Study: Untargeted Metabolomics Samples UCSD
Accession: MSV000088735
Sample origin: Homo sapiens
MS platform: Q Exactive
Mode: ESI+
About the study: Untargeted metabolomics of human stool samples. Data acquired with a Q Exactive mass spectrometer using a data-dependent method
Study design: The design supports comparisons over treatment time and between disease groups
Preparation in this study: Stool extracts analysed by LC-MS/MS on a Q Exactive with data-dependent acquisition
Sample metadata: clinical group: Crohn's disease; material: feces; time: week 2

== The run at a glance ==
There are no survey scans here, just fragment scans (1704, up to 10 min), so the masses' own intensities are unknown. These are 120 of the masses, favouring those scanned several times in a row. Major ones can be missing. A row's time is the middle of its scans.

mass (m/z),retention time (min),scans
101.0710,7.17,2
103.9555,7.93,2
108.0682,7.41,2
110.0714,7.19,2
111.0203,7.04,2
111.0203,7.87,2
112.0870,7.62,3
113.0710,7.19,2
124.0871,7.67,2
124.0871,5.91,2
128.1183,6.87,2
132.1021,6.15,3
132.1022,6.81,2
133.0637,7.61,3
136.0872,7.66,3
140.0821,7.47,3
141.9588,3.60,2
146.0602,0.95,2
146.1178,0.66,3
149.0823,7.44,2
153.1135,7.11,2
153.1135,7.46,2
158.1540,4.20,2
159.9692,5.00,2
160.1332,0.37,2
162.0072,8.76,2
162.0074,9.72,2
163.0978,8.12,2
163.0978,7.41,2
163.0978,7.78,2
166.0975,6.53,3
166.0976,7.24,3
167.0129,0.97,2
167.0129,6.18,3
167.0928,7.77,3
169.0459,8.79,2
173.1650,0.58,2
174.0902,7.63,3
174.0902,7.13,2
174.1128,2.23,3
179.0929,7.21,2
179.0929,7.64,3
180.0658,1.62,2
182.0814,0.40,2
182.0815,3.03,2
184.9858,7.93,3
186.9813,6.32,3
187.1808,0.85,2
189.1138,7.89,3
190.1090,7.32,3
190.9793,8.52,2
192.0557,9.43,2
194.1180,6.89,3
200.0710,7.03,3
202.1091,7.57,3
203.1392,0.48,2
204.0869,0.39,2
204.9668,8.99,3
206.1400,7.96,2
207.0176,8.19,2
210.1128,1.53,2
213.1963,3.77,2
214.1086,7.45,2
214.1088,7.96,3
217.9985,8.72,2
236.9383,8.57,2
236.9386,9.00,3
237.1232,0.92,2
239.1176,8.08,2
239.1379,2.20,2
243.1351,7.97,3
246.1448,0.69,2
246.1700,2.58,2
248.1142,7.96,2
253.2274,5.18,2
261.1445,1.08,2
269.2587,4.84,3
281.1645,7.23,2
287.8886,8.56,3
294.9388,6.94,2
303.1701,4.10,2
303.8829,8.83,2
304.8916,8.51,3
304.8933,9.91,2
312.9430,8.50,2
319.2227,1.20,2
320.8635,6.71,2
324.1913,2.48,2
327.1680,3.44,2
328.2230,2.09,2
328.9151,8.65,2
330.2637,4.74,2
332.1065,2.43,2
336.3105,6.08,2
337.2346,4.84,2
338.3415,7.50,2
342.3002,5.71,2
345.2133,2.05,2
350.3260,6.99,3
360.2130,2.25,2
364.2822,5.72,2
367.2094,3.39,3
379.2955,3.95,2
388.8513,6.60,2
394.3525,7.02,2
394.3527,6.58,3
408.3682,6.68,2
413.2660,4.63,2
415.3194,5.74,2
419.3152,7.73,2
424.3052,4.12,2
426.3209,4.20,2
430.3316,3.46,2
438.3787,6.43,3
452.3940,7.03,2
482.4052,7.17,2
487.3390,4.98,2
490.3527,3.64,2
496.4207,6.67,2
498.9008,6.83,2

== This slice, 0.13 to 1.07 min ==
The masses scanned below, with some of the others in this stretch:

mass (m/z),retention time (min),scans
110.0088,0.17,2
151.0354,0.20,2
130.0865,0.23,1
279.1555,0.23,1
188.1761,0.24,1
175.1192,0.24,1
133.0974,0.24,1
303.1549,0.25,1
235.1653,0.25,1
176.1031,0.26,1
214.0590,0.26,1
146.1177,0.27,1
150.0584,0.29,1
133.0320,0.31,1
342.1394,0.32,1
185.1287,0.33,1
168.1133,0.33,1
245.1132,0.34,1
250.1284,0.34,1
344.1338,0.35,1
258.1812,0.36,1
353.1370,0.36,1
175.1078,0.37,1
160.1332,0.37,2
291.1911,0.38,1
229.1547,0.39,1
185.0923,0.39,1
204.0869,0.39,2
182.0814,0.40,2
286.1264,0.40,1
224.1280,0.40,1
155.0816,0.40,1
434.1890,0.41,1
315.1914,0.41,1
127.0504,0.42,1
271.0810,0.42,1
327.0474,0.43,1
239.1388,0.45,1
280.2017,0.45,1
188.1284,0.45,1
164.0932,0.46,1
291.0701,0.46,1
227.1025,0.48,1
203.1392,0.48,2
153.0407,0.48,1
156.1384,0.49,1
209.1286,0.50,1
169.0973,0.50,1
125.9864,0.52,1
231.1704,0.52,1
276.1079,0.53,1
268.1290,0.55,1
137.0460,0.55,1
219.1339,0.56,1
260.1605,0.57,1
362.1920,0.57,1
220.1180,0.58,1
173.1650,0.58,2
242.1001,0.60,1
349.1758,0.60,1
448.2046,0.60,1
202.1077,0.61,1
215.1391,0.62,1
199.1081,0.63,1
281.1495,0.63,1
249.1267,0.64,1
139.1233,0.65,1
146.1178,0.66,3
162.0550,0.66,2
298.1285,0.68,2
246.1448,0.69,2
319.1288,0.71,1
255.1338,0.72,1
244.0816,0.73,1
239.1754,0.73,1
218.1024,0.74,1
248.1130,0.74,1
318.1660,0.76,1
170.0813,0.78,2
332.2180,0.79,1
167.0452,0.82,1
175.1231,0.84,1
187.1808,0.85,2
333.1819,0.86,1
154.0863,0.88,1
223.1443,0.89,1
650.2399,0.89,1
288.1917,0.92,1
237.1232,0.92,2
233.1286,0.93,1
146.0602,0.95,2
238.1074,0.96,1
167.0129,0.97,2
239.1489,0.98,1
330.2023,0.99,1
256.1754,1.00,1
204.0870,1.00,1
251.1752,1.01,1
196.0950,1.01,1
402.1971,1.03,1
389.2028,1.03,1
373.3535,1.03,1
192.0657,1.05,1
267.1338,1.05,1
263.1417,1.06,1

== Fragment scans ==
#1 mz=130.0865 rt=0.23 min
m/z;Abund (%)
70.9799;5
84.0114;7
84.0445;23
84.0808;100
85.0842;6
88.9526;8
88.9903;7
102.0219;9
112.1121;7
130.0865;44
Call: [M+H]+ of C6H11NO2; best candidate, uncertain: Pipecolic acid, O=C(O)C1CCCCN1. Likely class: Carboxylic acids and derivatives. This scan alone may not settle the call.
Candidates for C6H11NO2 [M+H]+, with the chance of each:
Pipecolic acid, O=C(O)C1CCCCN1 0.59
not listed 0.41
Assigned peaks:
84.0445 = C4H6NO+ (C2H6O lost)
84.0808 = C5H10N+ (CH2O2 lost)
130.0865 = precursor

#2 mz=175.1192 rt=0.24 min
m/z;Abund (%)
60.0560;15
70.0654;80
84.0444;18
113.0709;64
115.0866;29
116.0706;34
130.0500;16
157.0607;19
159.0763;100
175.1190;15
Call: [M+H]+ of C6H14N4O2, probably Arginine, NC(N)=NCCCC(N)C(=O)O. Likely class: Carboxylic acids and derivatives.
Candidates for C6H14N4O2 [M+H]+, with the chance of each:
Arginine, NC(N)=NCCCC(N)C(=O)O 0.87
not listed 0.13
Assigned peaks:
70.0654 = C4H8N+ (C2H7N3O2 lost)
84.0444 = C4H6NO+ (C2H9N3O lost)
113.0709 = C5H9N2O+ (CH6N2O lost)
115.0866 = C5H11N2O+ (CH4N2O lost)
116.0706 = C5H10NO2+ from *CCCC(N)C(=O)O
175.1190 = precursor

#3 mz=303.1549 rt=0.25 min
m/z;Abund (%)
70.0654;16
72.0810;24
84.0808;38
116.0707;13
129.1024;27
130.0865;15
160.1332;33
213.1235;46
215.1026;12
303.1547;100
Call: Tentative composition C13H23N2O6+. The call may need more than this one scan.
Candidates for C13H22N2O6 [M+H]+, with the chance of each:
Mycosporine glutaminol, COC1=C(NC(CO)CCC(N)=O)CC(O)(CO)CC1=O 0.39
Mycosporine-ornithine, COC1=C(NCCCC(N)C(=O)O)CC(O)(CO)CC1=O 0.04
not listed 0.57
Assigned peaks:
70.0654 = C4H8N+
72.0810 = C4H10N+
84.0808 = C5H10N+
116.0707 = C5H10NO2+ (C8H13NO4 lost)
129.1024 = C6H13N2O+ (C7H10O5 lost)
130.0865 = C6H12NO2+ (C7H11NO4 lost)
160.1332 = C8H18NO2+ (C5H5NO4 lost)
213.1235 = C10H17N2O3+ (C3H6O3 lost)
215.1026 = C9H15N2O4+ (C4H8O2 lost)
303.1547 = precursor

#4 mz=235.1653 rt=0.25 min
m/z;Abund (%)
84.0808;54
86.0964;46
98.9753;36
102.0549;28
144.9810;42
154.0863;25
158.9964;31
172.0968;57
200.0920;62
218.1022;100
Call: Ion C10H23N2O4+, likely [M+H]+ of C10H22N2O4; structure open. This scan alone may not settle the call.
Candidates for C10H22N2O4 [M+H]+, with the chance of each:
1-(5-aminopentylamino)-3,4,5-trihydroxypentan-2-one, NCCCCCNCC(=O)C(O)C(O)CO 0.27
not listed 0.73
Assigned peaks:
84.0808 = C5H10N+ (C5H13NO4 lost)
86.0964 = C5H12N+ (C5H11NO4 lost)
102.0549 = C4H8NO2+ (C6H15NO2 lost)
154.0863 = C8H12NO2+
172.0968 = C8H14NO3+

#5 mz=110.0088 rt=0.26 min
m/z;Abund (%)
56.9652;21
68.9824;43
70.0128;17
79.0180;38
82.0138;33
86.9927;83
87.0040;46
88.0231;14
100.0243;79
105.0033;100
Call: Likely magnesium adduct ion: MgC3H4NO2+.

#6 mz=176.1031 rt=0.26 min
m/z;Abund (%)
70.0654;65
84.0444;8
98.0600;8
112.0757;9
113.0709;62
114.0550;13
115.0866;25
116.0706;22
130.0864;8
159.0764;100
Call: Level 2: Citrulline | C6H13N3O3 | [M+H]+ | O=C(O)C(N)CCCNC(N)=O. (Organic acids and derivatives > Carboxylic acids and derivatives).
Assigned peaks:
70.0654 = C4H8N+ (C2H6N2O3 lost)
113.0709 = C5H9N2O+ (CH5NO2 lost)
114.0550 = C5H8NO2+ (CH6N2O lost)
115.0866 = C5H11N2O+ (CH3NO2 lost)
116.0706 = C5H10NO2+ from *CCCC(N)C(=O)O
159.0764 = C6H11N2O3+ (NH3 lost)

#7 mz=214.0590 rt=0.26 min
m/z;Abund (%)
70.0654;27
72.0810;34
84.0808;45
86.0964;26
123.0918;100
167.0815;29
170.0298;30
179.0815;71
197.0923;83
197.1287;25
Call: Appears at about the same time as scan 6, and the two masses fit one molecule, C6H13N3O3, as [M+H]+ there and [M+K]+ here. That would make the ion C6H13KN3O3+.

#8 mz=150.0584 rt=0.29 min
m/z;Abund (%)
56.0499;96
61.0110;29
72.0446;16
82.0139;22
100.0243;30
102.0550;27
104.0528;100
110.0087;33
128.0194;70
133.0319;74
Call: [M+H]+ of C5H11NO2S, probably Methionine, CSCCC(N)C(=O)O. Likely class: Carboxylic acids and derivatives.
Candidates for C5H11NO2S [M+H]+, with the chance of each:
Methionine, CSCCC(N)C(=O)O 0.78
not listed 0.22
Assigned peaks:
56.0499 = C3H6N+ (C2H6O2S lost)
61.0110 = C2H5S+ (C3H7NO2 lost)
72.0446 = C3H6NO+ (C2H6OS lost)
102.0550 = C4H8NO2+ (CH4S lost)
104.0528 = C4H10NS+ (CH2O2 lost)
133.0319 = C5H9O2S+ (NH3 lost)

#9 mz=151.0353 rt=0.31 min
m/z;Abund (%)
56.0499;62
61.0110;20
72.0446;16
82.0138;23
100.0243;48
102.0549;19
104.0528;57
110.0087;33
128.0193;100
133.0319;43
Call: Likely magnesium adduct ion: MgC5H7N2O2+. This scan alone may not settle the call.

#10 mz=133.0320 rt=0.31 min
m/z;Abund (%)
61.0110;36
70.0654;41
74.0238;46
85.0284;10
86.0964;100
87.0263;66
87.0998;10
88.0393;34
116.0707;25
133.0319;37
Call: Elutes with scan 8, and the two masses fit one molecule, C5H11NO2S, as [M+H]+ there and [M+H-NH3]+ here. From this scan alone: Precursor loses CH2O2 to 87.0263. Small ions: 85.0284 C4H5O2+.

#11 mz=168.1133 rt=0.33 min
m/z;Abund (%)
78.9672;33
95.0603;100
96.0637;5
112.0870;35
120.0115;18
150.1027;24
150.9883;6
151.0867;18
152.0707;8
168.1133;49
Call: [M+H]+ of C8H13N3O; a weak lead is N-[2-(1H-imidazol-5-yl)ethyl]propanamide, CCC(=O)NCCc1cnc[nH]1 or something close to it. This structure is predicted, not taken from a compound database. Likely class: Azoles.
Assigned peaks:
95.0603 = C5H7N2+ (C3H7NO lost)
112.0870 = C5H10N3+ (C3H4O lost)
150.1027 = C8H12N3+ (H2O lost)
151.0867 = C8H11N2O+ (NH3 lost)
168.1133 = precursor

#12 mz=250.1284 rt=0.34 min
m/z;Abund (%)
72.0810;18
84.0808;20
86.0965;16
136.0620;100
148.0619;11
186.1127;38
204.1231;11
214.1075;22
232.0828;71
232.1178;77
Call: Ion C10H20NO6+, likely [M+H]+ of C10H19NO6; structure open. Likely class: Carboxylic acids and derivatives.
Candidates for C10H19NO6 [M+H]+, with the chance of each:
CC(C)C(NCC(=O)C(O)C(O)CO)C(=O)O 0.20
CC(C)C(NCC1(O)OCC(O)C1O)C(=O)O (in silico) 0.06
not listed 0.74
Assigned peaks:
72.0810 = C4H10N+ (C6H10O6 lost)
84.0808 = C5H10N+ (C5H10O6 lost)
86.0965 = C5H12N+ (C5H8O6 lost)
186.1127 = C9H16NO3+ (CH2O2 + H2O lost)
204.1231 = C9H18NO4+ (CH2O2 lost)
214.1075 = C10H16NO4+ (2 H2O lost)
232.1178 = C10H18NO5+ (H2O lost)

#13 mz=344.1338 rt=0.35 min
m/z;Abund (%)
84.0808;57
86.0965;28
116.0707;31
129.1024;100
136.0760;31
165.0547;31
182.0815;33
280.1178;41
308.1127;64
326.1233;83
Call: Ion formula C15H22NO8+; adduct and structure open.
Assigned peaks:
84.0808 = C5H10N+
86.0965 = C5H12N+
116.0707 = C5H10NO2+
136.0760 = C8H10NO+
165.0547 = C9H9O3+ (C6H13NO5 lost)
182.0815 = C9H12NO3+ (C6H10O5 lost)
280.1178 = C14H18NO5+ (CH2O2 + H2O lost)
308.1127 = C15H18NO6+ (2 H2O lost)
326.1233 = C15H20NO7+ (H2O lost)

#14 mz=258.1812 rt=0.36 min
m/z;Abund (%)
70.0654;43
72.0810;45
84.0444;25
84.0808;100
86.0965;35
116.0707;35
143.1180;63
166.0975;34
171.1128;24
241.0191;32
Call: Tentative composition C12H24N3O3+. Likely class: Carboxylic acids and derivatives.
Assigned peaks:
70.0654 = C4H8N+ (C8H16N2O3 lost)
72.0810 = C4H10N+ (C8H14N2O3 lost)
84.0444 = C4H6NO+ (C8H18N2O2 lost)
84.0808 = C5H10N+ (C7H14N2O3 lost)
86.0965 = C5H12N+ (C7H12N2O3 lost)
116.0707 = C5H10NO2+ (C7H14N2O lost)
143.1180 = C7H15N2O+ (C5H9NO2 lost)
171.1128 = C8H15N2O2+ (C4H9NO lost)

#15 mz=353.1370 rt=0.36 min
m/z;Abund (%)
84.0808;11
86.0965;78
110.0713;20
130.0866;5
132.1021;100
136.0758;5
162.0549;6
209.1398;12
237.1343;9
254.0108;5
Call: Small ions: 136.0758 C8H10NO+, 132.1021 C6H14NO2+, 130.0866 C6H12NO2+, 110.0713 C5H8N3+, 86.0965 C5H12N+, 84.0808 C5H10N+.

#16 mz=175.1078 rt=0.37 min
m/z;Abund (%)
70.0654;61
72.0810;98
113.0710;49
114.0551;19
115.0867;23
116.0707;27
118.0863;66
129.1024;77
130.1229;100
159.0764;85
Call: [M+H]+ of C7H14N2O3; probably Gly-Val, CC(C)C(NC(=O)CN)C(=O)O or a near isomer.
Assigned peaks:
70.0654 = C4H8N+ (C3H7NO3 lost)
72.0810 = C4H10N+ (C3H5NO3 lost)
113.0710 = C5H9N2O+ (C2H6O2 lost)
114.0551 = C5H8NO2+ (C2H7NO lost)
115.0867 = C5H11N2O+ (C2H4O2 lost)
116.0707 = C5H10NO2+ (C2H5NO lost)
118.0863 = C5H12NO2+ (C2H3NO lost)
129.1024 = C6H13N2O+ (CH2O2 lost)
159.0764 = C6H11N2O3+ (CH4 lost)

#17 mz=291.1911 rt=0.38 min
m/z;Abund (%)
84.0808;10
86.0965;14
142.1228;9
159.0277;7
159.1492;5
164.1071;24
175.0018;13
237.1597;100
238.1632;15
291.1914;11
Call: Tentative composition C13H27N2O5+.
Candidates for C13H26N2O5 [M+H]+, with the chance of each:
CCC(=O)NCCCCCNCC(=O)C(O)C(O)CO (in silico) 0.13
not listed 0.87
Assigned peaks:
84.0808 = C5H10N+
86.0965 = C5H12N+
142.1228 = C8H16NO+ (C5H11NO4 lost)
159.1492 = C8H19N2O+ (C5H8O4 lost)
164.1071 = C10H14NO+
237.1597 = C13H21N2O2+ (3 H2O lost)
291.1914 = precursor

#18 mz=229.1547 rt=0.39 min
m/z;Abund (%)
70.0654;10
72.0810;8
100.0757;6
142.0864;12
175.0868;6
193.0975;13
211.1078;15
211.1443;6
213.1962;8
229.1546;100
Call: Ion formula C11H21N2O3+; adduct and structure open. This scan alone may not settle the call.
Assigned peaks:
70.0654 = C4H8N+ (C7H13NO3 lost)
72.0810 = C4H10N+ (C7H11NO3 lost)
100.0757 = C5H10NO+ (C6H11NO2 lost)
142.0864 = C7H12NO2+ (C4H9NO lost)
211.1443 = C11H19N2O2+ (H2O lost)
229.1546 = precursor

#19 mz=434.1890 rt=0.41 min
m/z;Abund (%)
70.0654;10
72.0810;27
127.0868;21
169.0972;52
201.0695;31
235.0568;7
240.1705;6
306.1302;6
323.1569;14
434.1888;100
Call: Ion C17H32N5O4S2+, likely [M+H]+ of C17H31N5O4S2; structure open.
Assigned peaks:
70.0654 = C4H8N+
72.0810 = C4H10N+
127.0868 = C6H11N2O+
169.0972 = C8H13N2O2+
240.1705 = C12H22N3O2+ (C5H10N2O2S2 lost)
306.1302 = C12H24N3O2S2+ (C5H8N2O2 lost)
323.1569 = C12H27N4O2S2+ (C5H5NO2 lost)
434.1888 = precursor

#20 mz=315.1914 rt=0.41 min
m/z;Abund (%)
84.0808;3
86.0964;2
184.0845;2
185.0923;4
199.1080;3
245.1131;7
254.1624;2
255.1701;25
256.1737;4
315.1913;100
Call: Precursor loses C2H4O2 to 255.1701. Small ions: 86.0964 C5H12N+, 84.0808 C5H10N+. Tentative formulas, best first: C15H27N2O5+, score 0.44.

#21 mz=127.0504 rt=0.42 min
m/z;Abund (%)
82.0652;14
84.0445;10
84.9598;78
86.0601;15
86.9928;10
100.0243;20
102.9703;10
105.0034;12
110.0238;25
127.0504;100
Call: [M+H]+ of C5H6N2O2, probably Thymine, Cc1cnc(O)nc1O. Much of the strong signal is not assigned to this ion.

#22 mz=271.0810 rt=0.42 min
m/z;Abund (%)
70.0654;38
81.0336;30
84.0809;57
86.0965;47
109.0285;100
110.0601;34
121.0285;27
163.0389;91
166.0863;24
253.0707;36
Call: Precursor loses H2O to 253.0707, C6H10O5 to 109.0285. Small ions: 110.0601 C6H8NO+, 109.0285 C6H5O2+, 84.0809 C5H10N+, 81.0336 C5H5O+, 70.0654 C4H8N+.

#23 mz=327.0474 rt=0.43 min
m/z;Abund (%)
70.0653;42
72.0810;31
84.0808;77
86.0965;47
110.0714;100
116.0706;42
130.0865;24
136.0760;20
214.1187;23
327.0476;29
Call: Small ions: 136.0760 C8H10NO+, 116.0706 C5H10NO2+, 110.0714 C5H8N3+, 86.0965 C5H12N+, 84.0808 C5H10N+, 72.0810 C4H10N+, 70.0653 C4H8N+.

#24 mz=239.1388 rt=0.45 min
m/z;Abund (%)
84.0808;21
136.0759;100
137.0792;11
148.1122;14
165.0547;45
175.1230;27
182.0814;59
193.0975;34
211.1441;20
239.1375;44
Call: Tentative composition C12H19N2O3+. This scan alone may not settle the call.
Assigned peaks:
84.0808 = C5H10N+ (C7H9NO3 lost)
136.0759 = C8H10NO+ (C4H9NO2 lost)
148.1122 = C10H14N+ (C2H5NO3 lost)
165.0547 = C9H9O3+ (C3H10N2 lost)
175.1230 = C11H15N2+ (CH2O2 + H2O lost)
182.0814 = C9H12NO3+ (C3H7N lost)
193.0975 = C10H13N2O2+ (C2H6O lost)
211.1441 = C11H19N2O2+ (CO lost)
239.1375 = precursor

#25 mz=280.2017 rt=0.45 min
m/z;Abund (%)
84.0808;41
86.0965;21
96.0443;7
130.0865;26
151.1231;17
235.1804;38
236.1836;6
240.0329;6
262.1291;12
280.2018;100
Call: Precursor loses CH3NO to 235.1804. Small ions: 151.1231 C9H15N2+, 130.0865 C6H12NO2+, 96.0443 C5H6NO+, 86.0965 C5H12N+, 84.0808 C5H10N+. Tentative formulas, best first: C15H26N3O2+, score 0.30.

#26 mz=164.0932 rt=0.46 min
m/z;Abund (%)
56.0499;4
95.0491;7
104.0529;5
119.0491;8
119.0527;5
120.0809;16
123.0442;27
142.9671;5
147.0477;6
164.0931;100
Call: Tentative composition C7H10N5+. The call may need more than this one scan.

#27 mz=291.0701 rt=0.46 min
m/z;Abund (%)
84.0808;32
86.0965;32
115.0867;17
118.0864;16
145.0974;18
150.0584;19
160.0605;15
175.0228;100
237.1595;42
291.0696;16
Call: Ion C10H12N4NaO5+, likely [M+Na]+ of C10H12N4O5; structure open. This scan alone may not settle the call.
Candidates for C10H12N4O5 [M+Na]+, with the chance of each:
O=c1[nH]c(=O)c2ncn(C3CC(O)C(CO)O3)c2[nH]1 0.13
xanthosine, O=c1nc(O)c2c(ncn2C2CC(O)C(CO)O2)[nH]1 0.04
not listed 0.83
Assigned peaks:
84.0808 = C5H10N+
160.0605 = C6H10NO4+ (C4H2N3NaO lost)
175.0228 = C5H4N4NaO2+ (C5H8O3 lost)
291.0696 = precursor

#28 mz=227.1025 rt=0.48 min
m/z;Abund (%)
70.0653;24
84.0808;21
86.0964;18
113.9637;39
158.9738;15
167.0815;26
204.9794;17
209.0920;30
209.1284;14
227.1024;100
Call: Ion C10H15N2O4+, likely [M+H]+ of C10H14N2O4; structure open.
Candidates for C10H14N2O4 [M+H]+, with the chance of each:
O=C(O)CCC1C=NC(CCC(=O)O)C=N1 0.11
not listed 0.89
Assigned peaks:
70.0653 = C4H8N+ (C6H7NO4 lost)
84.0808 = C5H10N+ (C5H5NO4 lost)
86.0964 = C5H12N+ (C5H3NO4 lost)
167.0815 = C8H11N2O2+ (C2H4O2 lost)
209.0920 = C10H13N2O3+ (H2O lost)
227.1024 = precursor

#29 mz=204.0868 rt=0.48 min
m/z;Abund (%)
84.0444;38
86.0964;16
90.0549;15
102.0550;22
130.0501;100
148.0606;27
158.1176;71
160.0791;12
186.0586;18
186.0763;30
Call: [M+H]+ of C8H13NO5; a weak lead is 2-(propanoylamino)pentanedioic acid, CCC(=O)NC(CCC(=O)O)C(=O)O or something close to it. Likely class: Carboxylic acids and derivatives.
Candidates for C8H13NO5 [M+H]+, with the chance of each:
2-(propanoylamino)pentanedioic acid, CCC(=O)NC(CCC(=O)O)C(=O)O 0.41
not listed 0.59
Assigned peaks:
84.0444 = C4H6NO+ (C4H8O4 lost)
86.0964 = C5H12N+ (C3H2O5 lost)
90.0549 = C3H8NO2+ (C5H6O3 lost)
102.0550 = C4H8NO2+ (C4H6O3 lost)
130.0501 = C5H8NO3+ (C3H6O2 lost)
148.0606 = C5H10NO4+ (C3H4O lost)
186.0763 = C8H12NO4+ (H2O lost)

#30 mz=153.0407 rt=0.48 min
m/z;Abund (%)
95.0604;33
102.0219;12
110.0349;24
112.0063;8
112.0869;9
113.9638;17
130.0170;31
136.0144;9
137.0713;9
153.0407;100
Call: Ion C5H5N4O2+, likely [M+H]+ of C5H4N4O2; structure open.

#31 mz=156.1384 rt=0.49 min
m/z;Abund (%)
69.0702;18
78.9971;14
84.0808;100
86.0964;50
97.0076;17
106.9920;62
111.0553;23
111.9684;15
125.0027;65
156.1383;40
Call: Ion formula C9H18NO+; adduct and structure open. This scan alone may not settle the call. Much of the strong signal is not assigned to this ion.

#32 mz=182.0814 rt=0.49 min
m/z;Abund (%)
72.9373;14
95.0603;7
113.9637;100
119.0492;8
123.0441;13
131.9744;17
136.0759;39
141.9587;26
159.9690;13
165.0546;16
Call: Ion formula C9H12NO3+; adduct and structure open. Much of the strong signal is not assigned to this ion.

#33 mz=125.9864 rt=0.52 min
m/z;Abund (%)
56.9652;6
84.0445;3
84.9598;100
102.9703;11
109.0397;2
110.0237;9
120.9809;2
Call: Likely calcium adduct ion: CaC3H4NO2+.

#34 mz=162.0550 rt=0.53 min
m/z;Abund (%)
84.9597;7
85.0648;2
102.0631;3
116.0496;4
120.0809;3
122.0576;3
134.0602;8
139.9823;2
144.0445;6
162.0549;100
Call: Ion C9H8NO2+, likely [M+H]+ of C9H7NO2; structure open.

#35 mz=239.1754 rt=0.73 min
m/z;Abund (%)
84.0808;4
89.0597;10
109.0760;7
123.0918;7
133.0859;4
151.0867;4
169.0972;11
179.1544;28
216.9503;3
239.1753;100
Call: Ion C13H23N2O2+, likely [M+H]+ of C13H22N2O2; structure open.
Assigned peaks:
84.0808 = C5H10N+ (C8H13NO2 lost)
109.0760 = C6H9N2+ (C7H14O2 lost)
123.0918 = C7H11N2+ (C6H12O2 lost)
151.0867 = C8H11N2O+ (C5H12O lost)
169.0972 = C8H13N2O2+ (C5H10 lost)
179.1544 = C11H19N2+ (C2H4O2 lost)
239.1753 = precursor

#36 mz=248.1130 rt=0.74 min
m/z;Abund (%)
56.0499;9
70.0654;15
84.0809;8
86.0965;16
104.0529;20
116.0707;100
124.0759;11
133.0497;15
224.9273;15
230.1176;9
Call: Ion C10H18NO6+, likely [M+H]+ of C10H17NO6; structure open. Likely class: Carboxylic acids and derivatives.
Candidates for C10H17NO6 [M+H]+, with the chance of each:
O=C(O)C1CCCN1C1OCC(O)C(O)C1O 0.11
O=C(O)C1CCCN1C1OC(CO)C(O)C1O (in silico) 0.07
O=C(OC1C(CO)OC(O)C1O)C1CCCN1 0.05
not listed 0.77
Assigned peaks:
56.0499 = C3H6N+ (C7H12O6 lost)
70.0654 = C4H8N+ (C6H10O6 lost)
84.0809 = C5H10N+ (C5H8O6 lost)
86.0965 = C5H12N+ (C5H6O6 lost)
116.0707 = C5H10NO2+ (C5H8O4 lost)
124.0759 = C7H10NO+ (C3H8O5 lost)
133.0497 = C5H9O4+ (C5H9NO2 lost)

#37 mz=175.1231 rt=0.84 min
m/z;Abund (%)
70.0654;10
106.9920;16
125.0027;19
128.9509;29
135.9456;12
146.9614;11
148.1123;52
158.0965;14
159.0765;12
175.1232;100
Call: Ion formula C11H15N2+; adduct and structure open. May be an in-source fragment.

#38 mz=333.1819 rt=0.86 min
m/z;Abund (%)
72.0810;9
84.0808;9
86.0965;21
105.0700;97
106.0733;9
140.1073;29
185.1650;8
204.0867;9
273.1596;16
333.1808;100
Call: Tentative composition C18H25N2O4+.
Assigned peaks:
72.0810 = C4H10N+
84.0808 = C5H10N+
86.0965 = C5H12N+
105.0700 = C8H9+
140.1073 = C8H14NO+ (C10H11NO3 lost)
185.1650 = C10H21N2O+ (C8H4O3 lost)
273.1596 = C16H21N2O2+ (C2H4O2 lost)
333.1808 = precursor

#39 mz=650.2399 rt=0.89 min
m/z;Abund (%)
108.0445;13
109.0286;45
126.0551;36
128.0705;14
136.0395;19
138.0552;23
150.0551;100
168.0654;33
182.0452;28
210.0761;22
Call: Small ions: 168.0654 C8H10NO3+, 138.0552 C7H8NO2+, 128.0705 C6H10NO2+, 126.0551 C6H8NO2+, 109.0286 C6H5O2+, 108.0445 C6H6NO+. Tentative formulas, best first: C26H40N3O16+, score 0.28.

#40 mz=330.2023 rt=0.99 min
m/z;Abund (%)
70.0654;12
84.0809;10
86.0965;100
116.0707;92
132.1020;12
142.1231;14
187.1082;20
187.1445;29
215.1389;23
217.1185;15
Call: Ion C15H28N3O5+, likely [M+H]+ of C15H27N3O5; structure open. Likely class: Carboxylic acids and derivatives.
Candidates for C15H27N3O5 [M+H]+, with the chance of each:
Ile-Thr-Pro, CCC(C)C(N)C(=O)NC(C(=O)N1CCCC1C(=O)O)C(C)O 0.09
Leu-Thr-Pro, CC(C)CC(N)C(=O)NC(C(=O)N1CCCC1C(=O)O)C(C)O 0.07
not listed 0.84
Assigned peaks:
70.0654 = C4H8N+
84.0809 = C5H10N+
86.0965 = C5H12N+
116.0707 = C5H10NO2+
132.1020 = C6H14NO2+ (C9H14N2O3 lost)
142.1231 = C8H16NO+ (C7H12N2O4 lost)
187.1082 = C8H15N2O3+ (C7H13NO2 lost)
187.1445 = C9H19N2O2+ (C6H9NO3 lost)
215.1389 = C10H19N2O3+ (C5H9NO2 lost)
217.1185 = C9H17N2O4+ (C6H11NO lost)

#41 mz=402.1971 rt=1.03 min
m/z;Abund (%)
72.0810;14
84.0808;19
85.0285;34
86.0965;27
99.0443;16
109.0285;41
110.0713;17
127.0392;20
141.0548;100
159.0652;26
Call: Ion formula C15H32NO11+; adduct and structure open. Likely class: Organooxygen compounds.
Assigned peaks:
85.0285 = C4H5O2+
99.0443 = C5H7O2+
109.0285 = C6H5O2+
127.0392 = C6H7O3+
141.0548 = C7H9O3+
159.0652 = C7H11O4+

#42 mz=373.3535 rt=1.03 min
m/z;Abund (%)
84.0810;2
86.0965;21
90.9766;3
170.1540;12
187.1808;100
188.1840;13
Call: Ion formula C20H45N4O2+; adduct and structure open.
Assigned peaks:
86.0965 = C5H12N+
170.1540 = C10H20NO+
187.1808 = C10H23N2O+ (C10H22N2O lost)

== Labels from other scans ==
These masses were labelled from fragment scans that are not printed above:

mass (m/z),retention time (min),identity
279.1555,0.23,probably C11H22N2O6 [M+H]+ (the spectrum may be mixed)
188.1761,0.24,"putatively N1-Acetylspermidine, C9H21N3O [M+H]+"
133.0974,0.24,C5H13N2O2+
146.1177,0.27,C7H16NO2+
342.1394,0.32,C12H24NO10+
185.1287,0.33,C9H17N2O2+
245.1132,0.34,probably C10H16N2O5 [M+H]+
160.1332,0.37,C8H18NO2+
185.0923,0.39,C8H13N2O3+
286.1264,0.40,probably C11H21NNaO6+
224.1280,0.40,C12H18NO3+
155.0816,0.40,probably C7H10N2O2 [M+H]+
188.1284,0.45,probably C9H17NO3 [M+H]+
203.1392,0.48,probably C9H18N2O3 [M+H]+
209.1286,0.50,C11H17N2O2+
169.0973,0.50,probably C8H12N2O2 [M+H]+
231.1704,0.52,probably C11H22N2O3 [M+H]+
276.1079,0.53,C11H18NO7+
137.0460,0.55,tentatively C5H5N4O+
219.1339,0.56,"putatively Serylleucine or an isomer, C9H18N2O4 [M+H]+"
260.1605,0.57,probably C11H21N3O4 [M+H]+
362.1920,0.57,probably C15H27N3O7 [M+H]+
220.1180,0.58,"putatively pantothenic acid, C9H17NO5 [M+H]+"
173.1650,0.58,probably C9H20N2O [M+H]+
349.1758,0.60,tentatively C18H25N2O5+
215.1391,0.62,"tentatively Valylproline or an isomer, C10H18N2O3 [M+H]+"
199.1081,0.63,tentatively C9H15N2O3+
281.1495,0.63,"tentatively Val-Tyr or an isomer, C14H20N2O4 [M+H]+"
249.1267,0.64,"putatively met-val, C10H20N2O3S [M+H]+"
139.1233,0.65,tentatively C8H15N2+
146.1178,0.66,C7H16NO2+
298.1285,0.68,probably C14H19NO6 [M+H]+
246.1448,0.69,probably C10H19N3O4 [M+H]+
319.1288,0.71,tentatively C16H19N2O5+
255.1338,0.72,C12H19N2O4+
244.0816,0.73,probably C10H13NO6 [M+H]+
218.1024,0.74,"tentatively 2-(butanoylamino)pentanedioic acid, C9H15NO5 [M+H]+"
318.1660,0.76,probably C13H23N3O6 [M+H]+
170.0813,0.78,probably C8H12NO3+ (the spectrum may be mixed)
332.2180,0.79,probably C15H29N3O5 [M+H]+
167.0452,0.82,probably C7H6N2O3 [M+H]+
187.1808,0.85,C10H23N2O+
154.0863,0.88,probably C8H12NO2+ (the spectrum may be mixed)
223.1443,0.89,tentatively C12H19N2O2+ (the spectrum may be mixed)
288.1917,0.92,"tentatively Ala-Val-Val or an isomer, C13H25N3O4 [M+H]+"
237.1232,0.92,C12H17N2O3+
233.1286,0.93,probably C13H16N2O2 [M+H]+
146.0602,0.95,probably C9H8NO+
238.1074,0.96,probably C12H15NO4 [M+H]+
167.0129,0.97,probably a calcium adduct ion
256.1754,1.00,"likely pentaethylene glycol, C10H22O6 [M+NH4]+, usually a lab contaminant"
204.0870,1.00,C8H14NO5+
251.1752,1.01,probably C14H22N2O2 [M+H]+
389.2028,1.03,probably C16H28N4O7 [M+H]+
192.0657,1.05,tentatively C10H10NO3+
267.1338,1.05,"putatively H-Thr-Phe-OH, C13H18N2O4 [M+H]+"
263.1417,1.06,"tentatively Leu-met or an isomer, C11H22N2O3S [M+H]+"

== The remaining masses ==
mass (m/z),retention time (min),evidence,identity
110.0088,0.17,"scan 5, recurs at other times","probably a magnesium adduct ion (perhaps background, or a peak's tail)"
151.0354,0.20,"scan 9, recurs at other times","probably a magnesium adduct ion (perhaps background, or a peak's tail)"
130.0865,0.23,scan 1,"tentatively Pipecolic acid, C6H11NO2 [M+H]+"
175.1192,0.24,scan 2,"likely Arginine, C6H14N4O2 [M+H]+"
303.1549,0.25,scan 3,tentatively C13H23N2O6+
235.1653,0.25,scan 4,probably C10H22N2O4 [M+H]+
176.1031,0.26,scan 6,"putatively Citrulline, C6H13N3O3 [M+H]+"
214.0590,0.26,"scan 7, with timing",probably [M+K]+ of the molecule that gives 176.1031 (putatively Citrulline)
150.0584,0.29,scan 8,"likely Methionine, C5H11NO2S [M+H]+"
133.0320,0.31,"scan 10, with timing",probably [M+H-NH3]+ of the molecule that gives 150.0584 (likely Methionine)
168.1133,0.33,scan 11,"tentatively N-[2-(1H-imidazol-5-yl)ethyl]propanamide or an isomer, C8H13N3O [M+H]+"
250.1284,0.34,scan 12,probably C10H19NO6 [M+H]+
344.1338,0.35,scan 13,C15H22NO8+
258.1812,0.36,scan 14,tentatively C12H24N3O3+
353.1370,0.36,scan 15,unknown
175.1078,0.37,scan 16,"likely Gly-Val or an isomer, C7H14N2O3 [M+H]+"
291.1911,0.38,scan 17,tentatively C13H27N2O5+
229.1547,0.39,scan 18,probably C11H21N2O3+
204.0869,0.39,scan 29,"tentatively 2-(propanoylamino)pentanedioic acid or an isomer, C8H13NO5 [M+H]+"
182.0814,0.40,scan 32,probably C9H12NO3+ (the spectrum may be mixed)
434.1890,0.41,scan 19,probably C17H31N5O4S2 [M+H]+
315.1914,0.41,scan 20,unknown
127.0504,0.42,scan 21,"likely Thymine, C5H6N2O2 [M+H]+ (the spectrum may be mixed)"
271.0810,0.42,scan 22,unknown
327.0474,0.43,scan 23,unknown
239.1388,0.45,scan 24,tentatively C12H19N2O3+
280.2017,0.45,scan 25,unknown
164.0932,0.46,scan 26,tentatively C7H10N5+
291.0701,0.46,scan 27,probably C10H12N4O5 [M+Na]+
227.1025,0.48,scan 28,probably C10H14N2O4 [M+H]+
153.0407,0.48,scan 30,probably C5H4N4O2 [M+H]+
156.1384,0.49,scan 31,probably C9H18NO+ (the spectrum may be mixed)
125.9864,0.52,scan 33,probably a calcium adduct ion
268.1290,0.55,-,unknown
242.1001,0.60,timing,probably [M+Na]+ of the molecule that gives 220.1180 (putatively pantothenic acid)
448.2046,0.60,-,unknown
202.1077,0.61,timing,probably [M+H-NH3]+ of the molecule that gives 219.1339 (putatively Serylleucine or an isomer)
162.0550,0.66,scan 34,probably C9H7NO2 [M+H]+
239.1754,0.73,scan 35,probably C13H22N2O2 [M+H]+
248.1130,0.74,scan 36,probably C10H17NO6 [M+H]+
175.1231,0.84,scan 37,probably C11H15N2+
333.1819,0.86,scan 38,tentatively C18H25N2O4+
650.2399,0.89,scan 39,unknown
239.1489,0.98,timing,"probably [M+H]+ of the molecule that gives 256.1754 (likely pentaethylene glycol), usually a lab contaminant"
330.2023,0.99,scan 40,probably C15H27N3O5 [M+H]+
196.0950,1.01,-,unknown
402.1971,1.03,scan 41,C15H32NO11+
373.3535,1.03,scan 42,C20H45N4O2+

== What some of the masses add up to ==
- At 0.26 min, 2 masses probably come from one molecule, putatively Citrulline (C6H13N3O3): 176.1031 [M+H]+ and 214.0590 [M+K]+.
- At 0.29 min, 2 masses probably come from one molecule, likely Methionine (C5H11NO2S): 150.0584 [M+H]+ and 133.0320 [M+H-NH3]+.
- At 0.56 min, 2 masses probably come from one molecule, putatively Serylleucine or an isomer (C9H18N2O4): 219.1339 [M+H]+ and 202.1077 [M+H-NH3]+.
- At 0.58 min, 2 masses probably come from one molecule, putatively pantothenic acid (C9H17NO5): 220.1180 [M+H]+ and 242.1001 [M+Na]+.
- At 1.00 min, 2 masses probably come from one molecule, likely pentaethylene glycol (C10H22O6), usually a lab contaminant: 256.1754 [M+NH4]+ and 239.1489 [M+H]+.